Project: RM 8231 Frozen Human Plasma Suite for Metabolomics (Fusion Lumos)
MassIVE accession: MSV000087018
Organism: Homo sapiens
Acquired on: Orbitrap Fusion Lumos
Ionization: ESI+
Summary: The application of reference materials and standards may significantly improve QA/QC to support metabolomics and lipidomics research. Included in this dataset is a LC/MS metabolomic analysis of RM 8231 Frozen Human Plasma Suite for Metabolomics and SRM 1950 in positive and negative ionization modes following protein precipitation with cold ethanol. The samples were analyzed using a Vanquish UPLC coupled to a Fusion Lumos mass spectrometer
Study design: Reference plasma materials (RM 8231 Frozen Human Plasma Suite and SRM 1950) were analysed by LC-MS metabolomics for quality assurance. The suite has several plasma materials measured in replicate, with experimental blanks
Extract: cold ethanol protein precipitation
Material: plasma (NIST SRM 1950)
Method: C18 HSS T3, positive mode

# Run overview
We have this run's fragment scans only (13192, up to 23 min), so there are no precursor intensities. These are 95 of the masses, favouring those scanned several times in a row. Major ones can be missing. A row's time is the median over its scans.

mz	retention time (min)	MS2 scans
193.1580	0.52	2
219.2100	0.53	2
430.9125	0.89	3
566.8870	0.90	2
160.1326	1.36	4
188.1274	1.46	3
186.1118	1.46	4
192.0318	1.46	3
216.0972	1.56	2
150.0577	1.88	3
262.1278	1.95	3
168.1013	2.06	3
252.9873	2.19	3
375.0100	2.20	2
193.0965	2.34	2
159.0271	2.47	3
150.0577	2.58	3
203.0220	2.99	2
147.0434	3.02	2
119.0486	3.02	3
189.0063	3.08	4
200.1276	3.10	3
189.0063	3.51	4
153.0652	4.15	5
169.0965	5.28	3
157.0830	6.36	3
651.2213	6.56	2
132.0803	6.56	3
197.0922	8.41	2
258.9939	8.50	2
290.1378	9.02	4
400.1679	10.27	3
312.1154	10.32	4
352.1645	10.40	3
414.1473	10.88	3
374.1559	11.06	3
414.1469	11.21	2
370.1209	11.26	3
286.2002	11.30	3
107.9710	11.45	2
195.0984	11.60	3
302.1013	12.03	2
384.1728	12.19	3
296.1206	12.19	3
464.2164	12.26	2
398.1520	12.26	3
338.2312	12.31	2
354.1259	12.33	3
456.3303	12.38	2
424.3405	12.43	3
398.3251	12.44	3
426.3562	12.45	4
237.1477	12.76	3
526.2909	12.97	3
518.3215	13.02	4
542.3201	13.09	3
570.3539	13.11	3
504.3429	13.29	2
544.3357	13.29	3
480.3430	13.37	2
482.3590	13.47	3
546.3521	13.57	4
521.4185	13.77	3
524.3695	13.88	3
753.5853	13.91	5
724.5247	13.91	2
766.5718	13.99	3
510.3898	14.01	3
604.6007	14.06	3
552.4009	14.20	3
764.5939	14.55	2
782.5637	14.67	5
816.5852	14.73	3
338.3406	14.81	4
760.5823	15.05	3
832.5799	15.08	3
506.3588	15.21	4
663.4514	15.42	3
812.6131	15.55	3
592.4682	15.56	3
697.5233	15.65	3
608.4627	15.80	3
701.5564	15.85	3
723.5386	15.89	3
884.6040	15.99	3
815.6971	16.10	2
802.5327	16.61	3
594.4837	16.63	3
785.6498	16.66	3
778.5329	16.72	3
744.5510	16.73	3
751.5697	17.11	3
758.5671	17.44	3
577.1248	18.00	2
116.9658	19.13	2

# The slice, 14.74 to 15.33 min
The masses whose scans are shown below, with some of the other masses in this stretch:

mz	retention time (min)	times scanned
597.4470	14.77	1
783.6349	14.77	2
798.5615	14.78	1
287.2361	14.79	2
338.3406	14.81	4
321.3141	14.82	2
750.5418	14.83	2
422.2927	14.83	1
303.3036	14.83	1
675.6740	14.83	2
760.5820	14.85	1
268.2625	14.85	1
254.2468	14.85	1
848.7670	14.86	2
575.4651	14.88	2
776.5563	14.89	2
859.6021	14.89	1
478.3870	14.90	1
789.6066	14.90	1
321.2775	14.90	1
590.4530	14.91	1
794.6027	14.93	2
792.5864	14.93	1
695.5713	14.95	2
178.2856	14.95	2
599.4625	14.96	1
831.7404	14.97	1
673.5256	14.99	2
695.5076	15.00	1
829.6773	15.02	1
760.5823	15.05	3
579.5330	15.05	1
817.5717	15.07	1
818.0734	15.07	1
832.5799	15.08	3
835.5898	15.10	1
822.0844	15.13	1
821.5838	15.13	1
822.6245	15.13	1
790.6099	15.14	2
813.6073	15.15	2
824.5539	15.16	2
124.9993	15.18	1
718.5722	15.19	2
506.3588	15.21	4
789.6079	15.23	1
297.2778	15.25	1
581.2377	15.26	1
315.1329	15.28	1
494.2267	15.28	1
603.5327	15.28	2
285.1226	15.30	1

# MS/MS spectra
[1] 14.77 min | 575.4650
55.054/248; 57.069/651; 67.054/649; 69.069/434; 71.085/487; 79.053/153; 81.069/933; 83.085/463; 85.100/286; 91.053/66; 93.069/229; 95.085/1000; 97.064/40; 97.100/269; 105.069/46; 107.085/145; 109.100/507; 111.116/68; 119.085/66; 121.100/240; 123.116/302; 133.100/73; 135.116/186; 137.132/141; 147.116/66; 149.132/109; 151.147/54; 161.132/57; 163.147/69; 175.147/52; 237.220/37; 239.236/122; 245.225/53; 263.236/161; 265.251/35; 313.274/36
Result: Tentative composition C36H63O5+. Likely class: Glycerolipids.
Annotated peaks: 263.236 C18H31O+ | 245.225 C18H29+ | 239.236 C16H31O+ | 175.147 C13H19+ | 163.147 C12H19+ | 161.132 C12H17+ | 151.147 C11H19+ | 149.132 C11H17+ | 147.116 C11H15+ | 137.132 C10H17+ | 135.116 C10H15+ | 133.100 C10H13+ | 123.116 C9H15+ | 121.100 C9H13+ | 119.085 C9H11+ | 111.116 C8H15+ | 109.100 C8H13+ | 107.085 C8H11+ | 105.069 C8H9+ | 97.100 C7H13+ | 97.064 C6H9O+ | 95.085 C7H11+ | 93.069 C7H9+ | 91.053 C7H7+ | 85.100 C6H13+ | 83.085 C6H11+ | 81.069 C6H9+ | 79.053 C6H7+ | 71.085 C5H11+ | 69.069 C5H9+ | 67.054 C5H7+ | 57.069 C4H9+ | 55.054 C4H7+

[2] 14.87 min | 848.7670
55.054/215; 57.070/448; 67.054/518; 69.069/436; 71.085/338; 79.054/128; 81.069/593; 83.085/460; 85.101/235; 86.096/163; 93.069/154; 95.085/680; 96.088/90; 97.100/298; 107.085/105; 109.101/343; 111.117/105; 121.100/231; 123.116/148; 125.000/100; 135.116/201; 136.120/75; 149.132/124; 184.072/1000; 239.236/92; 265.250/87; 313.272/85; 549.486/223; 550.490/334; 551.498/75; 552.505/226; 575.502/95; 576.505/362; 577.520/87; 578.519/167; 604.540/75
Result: Low-mass fragments fit 135.116 C10H15+, 123.116 C9H15+, 121.100 C9H13+, 111.117 C8H15+, 109.101 C8H13+, 107.085 C8H11+, 97.100 C7H13+, 95.085 C7H11+, 93.069 C7H9+, 86.096 C5H12N+, 85.101 C6H13+, 83.085 C6H11+, 81.069 C6H9+, 79.054 C6H7+, 71.085 C5H11+, 69.069 C5H9+, 67.054 C5H7+, 57.070 C4H9+, 55.054 C4H7+.

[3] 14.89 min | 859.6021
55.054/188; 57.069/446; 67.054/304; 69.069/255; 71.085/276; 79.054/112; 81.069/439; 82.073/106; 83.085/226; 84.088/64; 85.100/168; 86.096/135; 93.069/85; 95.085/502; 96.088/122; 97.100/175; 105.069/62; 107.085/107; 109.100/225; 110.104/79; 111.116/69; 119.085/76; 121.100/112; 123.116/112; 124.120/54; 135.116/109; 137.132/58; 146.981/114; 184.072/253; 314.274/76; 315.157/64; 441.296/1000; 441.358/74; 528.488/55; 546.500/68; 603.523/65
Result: Low-mass fragments fit 135.116 C10H15+, 123.116 C9H15+, 121.100 C9H13+, 119.085 C9H11+, 111.116 C8H15+, 109.100 C8H13+, 107.085 C8H11+, 105.069 C8H9+, 97.100 C7H13+, 95.085 C7H11+, 93.069 C7H9+, 86.096 C5H12N+, 85.100 C6H13+, 83.085 C6H11+, 81.069 C6H9+, 79.054 C6H7+, 71.085 C5H11+, 69.069 C5H9+, 67.054 C5H7+, 57.069 C4H9+, 55.054 C4H7+.

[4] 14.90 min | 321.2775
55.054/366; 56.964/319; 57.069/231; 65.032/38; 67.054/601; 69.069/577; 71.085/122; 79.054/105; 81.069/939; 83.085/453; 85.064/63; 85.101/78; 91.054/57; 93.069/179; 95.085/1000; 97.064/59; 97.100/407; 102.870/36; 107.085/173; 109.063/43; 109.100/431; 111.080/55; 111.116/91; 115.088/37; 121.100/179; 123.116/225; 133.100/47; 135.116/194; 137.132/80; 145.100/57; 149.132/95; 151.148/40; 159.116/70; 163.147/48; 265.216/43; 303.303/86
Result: A weak lead: FA 20:2;O methyl ester, C21H38O3, [M+H-H2O]+.
Annotated peaks: 163.147 C12H19+ | 159.116 C12H15+ | 149.132 C11H17+ | 145.100 C11H13+ | 137.132 C10H17+ | 135.116 C10H15+ | 133.100 C10H13+ | 123.116 C9H15+ | 121.100 C9H13+ | 111.116 C8H15+ | 111.080 C7H11O+ | 109.100 C8H13+ | 109.063 C7H9O+ | 107.085 C8H11+ | 97.100 C7H13+ | 97.064 C6H9O+ | 95.085 C7H11+ | 93.069 C7H9+ | 91.054 C7H7+ | 85.101 C6H13+ | 85.064 C5H9O+ | 83.085 C6H11+ | 81.069 C6H9+ | 79.054 C6H7+ | 71.085 C5H11+ | 69.069 C5H9+ | 67.054 C5H7+ | 57.069 C4H9+ | 55.054 C4H7+

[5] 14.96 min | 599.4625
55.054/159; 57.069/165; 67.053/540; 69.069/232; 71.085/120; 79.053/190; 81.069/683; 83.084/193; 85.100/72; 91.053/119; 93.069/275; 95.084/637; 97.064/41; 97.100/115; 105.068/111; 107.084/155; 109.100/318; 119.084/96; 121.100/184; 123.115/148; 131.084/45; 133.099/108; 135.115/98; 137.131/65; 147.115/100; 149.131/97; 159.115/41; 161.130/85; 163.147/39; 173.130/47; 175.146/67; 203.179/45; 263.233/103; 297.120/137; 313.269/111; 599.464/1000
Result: Low-mass fragments fit 163.147 C12H19+, 131.084 C10H11+, 71.085 C5H11+, 69.069 C5H9+, 67.053 C5H7+, 57.069 C4H9+, 55.054 C4H7+.

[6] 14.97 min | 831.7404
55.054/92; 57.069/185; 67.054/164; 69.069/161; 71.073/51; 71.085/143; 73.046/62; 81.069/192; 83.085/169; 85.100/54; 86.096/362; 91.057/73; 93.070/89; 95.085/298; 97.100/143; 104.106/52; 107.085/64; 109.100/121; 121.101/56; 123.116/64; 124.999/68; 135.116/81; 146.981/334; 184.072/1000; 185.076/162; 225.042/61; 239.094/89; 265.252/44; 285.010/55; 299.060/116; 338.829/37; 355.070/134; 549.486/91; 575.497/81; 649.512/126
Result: Low-mass fragments fit 135.116 C10H15+, 123.116 C9H15+, 121.101 C9H13+, 109.100 C8H13+, 107.085 C8H11+, 104.106 C5H14NO+, 97.100 C7H13+, 95.085 C7H11+, 93.070 C7H9+, 86.096 C5H12N+, 85.100 C6H13+, 83.085 C6H11+, 81.069 C6H9+, 71.085 C5H11+, 69.069 C5H9+, 67.054 C5H7+, 57.069 C4H9+, 55.054 C4H7+.

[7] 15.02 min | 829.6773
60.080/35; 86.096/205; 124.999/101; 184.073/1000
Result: Tentative composition C47H94N2O7P+.
Annotated peaks: 184.073 C5H15NO4P+ | 124.999 C2H6O4P+ | 86.096 C5H12N+

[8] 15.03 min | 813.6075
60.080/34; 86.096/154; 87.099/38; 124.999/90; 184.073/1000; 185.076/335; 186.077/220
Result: Tentative composition C43H87N2NaO8P+. Another ion of the same compound would help confirm this.
Annotated peaks: 86.096 C5H12N+

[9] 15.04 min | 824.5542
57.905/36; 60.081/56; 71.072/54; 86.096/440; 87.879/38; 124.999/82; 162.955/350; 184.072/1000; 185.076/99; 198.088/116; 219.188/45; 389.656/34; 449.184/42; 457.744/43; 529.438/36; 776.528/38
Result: A weak lead: PC 36:2, C44H84NO8P, [M+K]+. Another ion of the same compound would help confirm this.
Annotated peaks: 162.955 C2H5KO4P+ | 86.096 C5H12N+ | 60.081 C3H10N+

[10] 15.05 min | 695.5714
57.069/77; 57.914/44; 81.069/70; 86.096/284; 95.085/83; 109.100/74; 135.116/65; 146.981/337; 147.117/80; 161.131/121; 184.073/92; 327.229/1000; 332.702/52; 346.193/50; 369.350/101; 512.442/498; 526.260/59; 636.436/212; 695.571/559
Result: Low-mass fragments fit 161.131 C12H17+, 135.116 C10H15+, 109.100 C8H13+, 95.085 C7H11+, 86.096 C5H12N+, 81.069 C6H9+, 57.069 C4H9+.

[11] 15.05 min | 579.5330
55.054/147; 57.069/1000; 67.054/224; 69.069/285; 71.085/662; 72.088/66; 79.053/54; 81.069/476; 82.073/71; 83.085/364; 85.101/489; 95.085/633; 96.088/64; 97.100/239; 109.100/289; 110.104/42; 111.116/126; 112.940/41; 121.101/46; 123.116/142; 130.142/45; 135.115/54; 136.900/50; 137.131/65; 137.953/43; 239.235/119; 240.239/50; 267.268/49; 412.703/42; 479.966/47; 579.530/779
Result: C37H71O4+; most likely C37H72O5 as [M+H-H2O]+. No structure assigned.
Annotated peaks: 579.530 C37H71O4+ (precursor) | 239.235 C16H31O+ | 137.131 C10H17+ | 135.115 C10H15+ | 123.116 C9H15+ | 121.101 C9H13+ | 111.116 C8H15+ | 109.100 C8H13+ | 97.100 C7H13+ | 95.085 C7H11+ | 85.101 C6H13+ | 83.085 C6H11+ | 81.069 C6H9+ | 79.053 C6H7+ | 71.085 C5H11+ | 69.069 C5H9+ | 67.054 C5H7+ | 57.069 C4H9+ | 55.054 C4H7+

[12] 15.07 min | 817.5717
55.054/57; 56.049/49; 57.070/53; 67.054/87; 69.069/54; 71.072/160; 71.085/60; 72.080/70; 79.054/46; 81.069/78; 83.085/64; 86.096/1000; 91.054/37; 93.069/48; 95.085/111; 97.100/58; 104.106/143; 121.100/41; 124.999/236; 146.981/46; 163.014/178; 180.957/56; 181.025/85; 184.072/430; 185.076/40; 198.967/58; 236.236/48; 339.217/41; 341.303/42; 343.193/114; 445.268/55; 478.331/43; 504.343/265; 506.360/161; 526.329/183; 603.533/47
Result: Low-mass fragments fit 104.106 C5H14NO+, 97.100 C7H13+, 95.085 C7H11+, 86.096 C5H12N+, 83.085 C6H11+, 81.069 C6H9+, 72.080 C4H10N+, 71.085 C5H11+, 69.069 C5H9+, 67.054 C5H7+, 57.070 C4H9+, 55.054 C4H7+.

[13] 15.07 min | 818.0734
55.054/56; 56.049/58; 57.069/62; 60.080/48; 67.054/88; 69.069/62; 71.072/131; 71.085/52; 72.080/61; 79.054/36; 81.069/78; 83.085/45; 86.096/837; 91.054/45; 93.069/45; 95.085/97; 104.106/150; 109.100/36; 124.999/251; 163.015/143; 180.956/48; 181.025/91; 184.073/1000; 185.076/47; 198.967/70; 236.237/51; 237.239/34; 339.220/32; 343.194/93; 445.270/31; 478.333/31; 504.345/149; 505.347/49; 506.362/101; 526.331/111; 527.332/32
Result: Low-mass fragments fit 104.106 C5H14NO+, 95.085 C7H11+, 86.096 C5H12N+, 81.069 C6H9+, 72.080 C4H10N+, 71.085 C5H11+, 69.069 C5H9+, 67.054 C5H7+, 57.069 C4H9+, 56.049 C3H6N+, 55.054 C4H7+.

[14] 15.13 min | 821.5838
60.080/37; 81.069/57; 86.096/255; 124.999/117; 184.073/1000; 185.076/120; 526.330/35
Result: Low-mass fragments fit 86.096 C5H12N+, 81.069 C6H9+.

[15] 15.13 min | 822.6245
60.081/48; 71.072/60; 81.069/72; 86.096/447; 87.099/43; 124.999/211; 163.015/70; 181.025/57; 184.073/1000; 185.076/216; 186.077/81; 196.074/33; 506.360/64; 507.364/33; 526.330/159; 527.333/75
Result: Low-mass fragments fit 86.096 C5H12N+, 81.069 C6H9+.

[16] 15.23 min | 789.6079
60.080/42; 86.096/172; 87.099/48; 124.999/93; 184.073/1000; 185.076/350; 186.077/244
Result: Tentative composition C43H86N2O8P+. Another ion of the same compound would help confirm this.
Annotated peaks: 184.073 C5H15NO4P+ | 124.999 C2H6O4P+ | 86.096 C5H12N+ | 60.080 C3H10N+

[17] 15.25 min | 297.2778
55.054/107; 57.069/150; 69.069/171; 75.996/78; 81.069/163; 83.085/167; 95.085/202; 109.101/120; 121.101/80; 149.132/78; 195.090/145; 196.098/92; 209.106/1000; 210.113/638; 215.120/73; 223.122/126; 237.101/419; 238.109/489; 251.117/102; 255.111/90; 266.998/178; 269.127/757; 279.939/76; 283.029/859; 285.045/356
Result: Ion formula C19H37O2+; adduct and structure open.

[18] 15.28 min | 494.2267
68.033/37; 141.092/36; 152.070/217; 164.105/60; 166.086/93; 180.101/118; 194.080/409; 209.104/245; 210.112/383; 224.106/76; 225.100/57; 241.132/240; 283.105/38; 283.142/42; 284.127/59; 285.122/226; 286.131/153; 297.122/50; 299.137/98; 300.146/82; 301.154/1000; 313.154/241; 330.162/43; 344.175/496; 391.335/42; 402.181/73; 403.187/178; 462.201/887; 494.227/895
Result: Ion formula C27H32N3O6+; adduct and structure open.
Annotated peaks: 494.227 C27H32N3O6+ (precursor) | 403.187 C26H27O4+ (loss of CH5N3O2) | 344.175 C24H24O2+• | 313.154 C21H19N3+• | 299.137 C17H19N2O3+ | 285.122 C16H17N2O3+ | 284.127 C17H18NO3+ | 283.142 C17H19N2O2+ | 241.132 C15H17N2O+ | 225.100 C14H13N2O+ | 224.106 C15H14NO+ | 210.112 C11H16NO3+ | 209.104 C11H15NO3+• | 194.080 C10H12NO3+ | 180.101 C10H14NO2+ | 166.086 C9H12NO2+ | 164.105 C10H14NO+ | 152.070 C8H10NO2+

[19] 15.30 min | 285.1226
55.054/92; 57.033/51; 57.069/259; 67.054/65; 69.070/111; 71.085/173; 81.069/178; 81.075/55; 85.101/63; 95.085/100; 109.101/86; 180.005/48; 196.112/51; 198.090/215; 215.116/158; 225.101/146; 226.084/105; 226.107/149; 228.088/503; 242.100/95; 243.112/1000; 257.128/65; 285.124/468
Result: C16H17N2O3+; most likely C16H16N2O3 as [M+H]+. No structure assigned.
Annotated peaks: 285.124 C16H17N2O3+ (precursor) | 243.112 C14H15N2O2+ (loss of C2H2O) | 228.088 C13H12N2O2+• | 226.084 C14H12NO2+ (loss of C2H5NO) | 225.101 C14H13N2O+ (loss of C2H4O2) | 215.116 C13H15N2O+ (loss of C3H2O2) | 198.090 C13H12NO+ (loss of C3H5NO2) | 196.112 C14H14N+ (loss of C2H3NO3) | 109.101 C8H13+ | 95.085 C7H11+ | 81.069 C6H9+ | 71.085 C5H11+ | 69.070 C5H9+ | 67.054 C5H7+ | 57.069 C4H9+ | 57.033 C3H5O+ | 55.054 C4H7+

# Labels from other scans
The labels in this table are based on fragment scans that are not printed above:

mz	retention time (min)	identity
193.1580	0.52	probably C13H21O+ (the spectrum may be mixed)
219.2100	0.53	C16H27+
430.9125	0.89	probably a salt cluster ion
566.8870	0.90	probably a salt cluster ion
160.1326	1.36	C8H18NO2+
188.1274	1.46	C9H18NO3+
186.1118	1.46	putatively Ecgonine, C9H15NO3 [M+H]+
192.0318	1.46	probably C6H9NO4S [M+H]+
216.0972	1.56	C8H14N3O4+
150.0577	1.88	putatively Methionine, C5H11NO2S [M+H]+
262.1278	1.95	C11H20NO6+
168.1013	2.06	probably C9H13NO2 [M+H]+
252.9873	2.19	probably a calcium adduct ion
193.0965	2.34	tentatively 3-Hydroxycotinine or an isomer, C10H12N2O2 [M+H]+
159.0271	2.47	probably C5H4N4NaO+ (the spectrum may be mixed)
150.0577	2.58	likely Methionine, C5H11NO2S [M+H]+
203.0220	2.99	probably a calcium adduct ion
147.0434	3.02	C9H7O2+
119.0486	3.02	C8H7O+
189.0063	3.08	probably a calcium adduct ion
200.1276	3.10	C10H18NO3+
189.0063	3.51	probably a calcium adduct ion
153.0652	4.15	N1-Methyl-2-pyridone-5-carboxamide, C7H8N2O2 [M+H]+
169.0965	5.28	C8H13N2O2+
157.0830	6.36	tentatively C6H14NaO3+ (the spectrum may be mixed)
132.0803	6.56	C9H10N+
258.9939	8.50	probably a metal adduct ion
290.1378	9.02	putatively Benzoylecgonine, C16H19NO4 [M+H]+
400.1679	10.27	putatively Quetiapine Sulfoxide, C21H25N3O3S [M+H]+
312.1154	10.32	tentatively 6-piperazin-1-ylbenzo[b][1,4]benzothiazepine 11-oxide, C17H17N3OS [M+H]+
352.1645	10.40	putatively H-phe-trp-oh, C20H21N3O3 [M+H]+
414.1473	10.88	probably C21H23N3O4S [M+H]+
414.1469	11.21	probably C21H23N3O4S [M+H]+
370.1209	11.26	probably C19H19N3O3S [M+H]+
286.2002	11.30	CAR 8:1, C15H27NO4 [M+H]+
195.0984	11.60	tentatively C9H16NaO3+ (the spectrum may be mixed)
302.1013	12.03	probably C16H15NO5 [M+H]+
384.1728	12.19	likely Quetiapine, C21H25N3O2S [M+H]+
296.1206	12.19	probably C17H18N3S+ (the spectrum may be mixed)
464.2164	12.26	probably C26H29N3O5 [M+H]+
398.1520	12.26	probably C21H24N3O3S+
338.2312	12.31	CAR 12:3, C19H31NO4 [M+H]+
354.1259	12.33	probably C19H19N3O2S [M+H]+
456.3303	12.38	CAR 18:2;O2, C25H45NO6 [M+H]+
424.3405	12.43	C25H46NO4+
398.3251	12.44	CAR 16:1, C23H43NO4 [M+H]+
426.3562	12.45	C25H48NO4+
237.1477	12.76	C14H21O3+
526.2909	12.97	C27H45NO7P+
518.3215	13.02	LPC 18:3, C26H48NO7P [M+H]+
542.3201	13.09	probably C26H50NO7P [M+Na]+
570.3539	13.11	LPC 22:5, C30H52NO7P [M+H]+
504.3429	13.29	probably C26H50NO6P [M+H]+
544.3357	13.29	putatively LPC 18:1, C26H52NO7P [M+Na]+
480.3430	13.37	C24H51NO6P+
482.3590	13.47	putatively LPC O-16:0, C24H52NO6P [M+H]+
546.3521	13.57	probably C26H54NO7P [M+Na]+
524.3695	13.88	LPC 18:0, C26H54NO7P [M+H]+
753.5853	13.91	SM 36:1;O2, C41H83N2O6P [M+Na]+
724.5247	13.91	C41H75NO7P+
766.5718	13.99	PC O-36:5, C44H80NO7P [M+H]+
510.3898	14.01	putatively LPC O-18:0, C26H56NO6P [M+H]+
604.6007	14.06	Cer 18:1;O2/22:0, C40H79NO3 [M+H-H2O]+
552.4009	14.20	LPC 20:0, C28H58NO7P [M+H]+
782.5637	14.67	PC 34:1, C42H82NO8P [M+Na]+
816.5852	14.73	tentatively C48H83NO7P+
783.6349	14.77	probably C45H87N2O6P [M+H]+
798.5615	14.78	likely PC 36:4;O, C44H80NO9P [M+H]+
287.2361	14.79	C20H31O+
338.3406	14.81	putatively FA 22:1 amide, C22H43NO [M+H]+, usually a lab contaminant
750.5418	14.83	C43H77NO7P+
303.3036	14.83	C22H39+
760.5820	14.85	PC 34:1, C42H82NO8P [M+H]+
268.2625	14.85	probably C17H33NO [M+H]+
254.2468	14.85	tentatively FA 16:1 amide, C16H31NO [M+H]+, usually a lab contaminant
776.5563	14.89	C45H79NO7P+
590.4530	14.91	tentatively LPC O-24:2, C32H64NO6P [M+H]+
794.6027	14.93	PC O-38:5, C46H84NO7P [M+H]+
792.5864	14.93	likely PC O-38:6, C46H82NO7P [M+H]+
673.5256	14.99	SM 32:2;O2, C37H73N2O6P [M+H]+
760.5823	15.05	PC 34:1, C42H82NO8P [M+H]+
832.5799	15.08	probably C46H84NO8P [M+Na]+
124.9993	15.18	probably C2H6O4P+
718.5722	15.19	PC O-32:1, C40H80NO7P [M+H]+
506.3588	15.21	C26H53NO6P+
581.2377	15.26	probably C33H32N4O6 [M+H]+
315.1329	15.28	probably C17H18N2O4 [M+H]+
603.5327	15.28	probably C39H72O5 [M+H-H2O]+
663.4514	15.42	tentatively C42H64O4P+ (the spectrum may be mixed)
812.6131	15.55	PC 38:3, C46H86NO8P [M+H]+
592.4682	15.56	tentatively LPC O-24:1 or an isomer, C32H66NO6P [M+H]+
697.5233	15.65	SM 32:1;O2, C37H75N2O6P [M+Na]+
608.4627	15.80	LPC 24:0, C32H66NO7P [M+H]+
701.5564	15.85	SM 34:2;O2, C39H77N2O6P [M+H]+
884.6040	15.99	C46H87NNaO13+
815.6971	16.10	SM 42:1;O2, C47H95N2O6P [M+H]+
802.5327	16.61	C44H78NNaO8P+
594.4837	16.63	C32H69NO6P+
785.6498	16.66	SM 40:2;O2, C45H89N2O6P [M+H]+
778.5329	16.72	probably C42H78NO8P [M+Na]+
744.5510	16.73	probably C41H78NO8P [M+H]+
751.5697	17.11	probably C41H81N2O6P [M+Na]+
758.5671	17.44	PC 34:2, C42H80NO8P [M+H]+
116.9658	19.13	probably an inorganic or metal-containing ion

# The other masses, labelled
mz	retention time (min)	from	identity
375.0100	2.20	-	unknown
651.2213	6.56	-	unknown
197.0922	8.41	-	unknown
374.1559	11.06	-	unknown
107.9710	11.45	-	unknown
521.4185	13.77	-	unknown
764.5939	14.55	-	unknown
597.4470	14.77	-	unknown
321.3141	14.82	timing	probably [M+H-NH3]+ of the molecule that gives 338.3406 (putatively FA 22:1 amide), usually a lab contaminant
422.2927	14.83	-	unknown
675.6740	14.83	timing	probably [2M+H]+ of the molecule that gives 338.3406 (putatively FA 22:1 amide), usually a lab contaminant
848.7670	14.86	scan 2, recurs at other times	unknown (perhaps background, or a peak's tail)
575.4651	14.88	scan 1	tentatively C36H63O5+
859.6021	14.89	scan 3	unknown
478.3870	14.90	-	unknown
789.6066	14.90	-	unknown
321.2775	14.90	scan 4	tentatively FA 20:2;O methyl ester, C21H38O3 [M+H-H2O]+
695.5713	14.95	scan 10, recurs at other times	unknown (perhaps background, or a peak's tail)
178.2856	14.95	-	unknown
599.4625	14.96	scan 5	unknown
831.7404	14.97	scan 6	unknown
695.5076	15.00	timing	probably [M+Na]+ of the molecule that gives 673.5256 (SM 32:2;O2)
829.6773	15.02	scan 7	tentatively C47H94N2O7P+
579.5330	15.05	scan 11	probably C37H72O5 [M+H-H2O]+
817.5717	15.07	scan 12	unknown
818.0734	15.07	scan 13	unknown
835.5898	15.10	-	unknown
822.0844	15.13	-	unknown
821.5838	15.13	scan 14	unknown
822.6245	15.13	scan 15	unknown
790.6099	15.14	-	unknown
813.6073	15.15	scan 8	tentatively C43H87N2NaO8P+
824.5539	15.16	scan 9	tentatively PC 36:2, C44H84NO8P [M+K]+
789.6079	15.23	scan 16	tentatively C43H86N2O8P+
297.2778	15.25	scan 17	probably C19H37O2+
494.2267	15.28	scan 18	C27H32N3O6+
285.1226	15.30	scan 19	probably C16H16N2O3 [M+H]+
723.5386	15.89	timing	probably [M+Na]+ of the molecule that gives 701.5564 (SM 34:2;O2)
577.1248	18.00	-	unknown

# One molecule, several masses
- At 14.81 min, 3 masses probably come from one molecule, putatively FA 22:1 amide (C22H43NO), usually a lab contaminant: 338.3406 [M+H]+, 675.6740 [2M+H]+ and 321.3141 [M+H-NH3]+.
- At 14.99 min, 2 masses probably come from one molecule, SM 32:2;O2 (C37H73N2O6P): 673.5256 [M+H]+ and 695.5076 [M+Na]+.
- At 15.85 min, 2 masses probably come from one molecule, SM 34:2;O2 (C39H77N2O6P): 701.5564 [M+H]+ and 723.5386 [M+Na]+.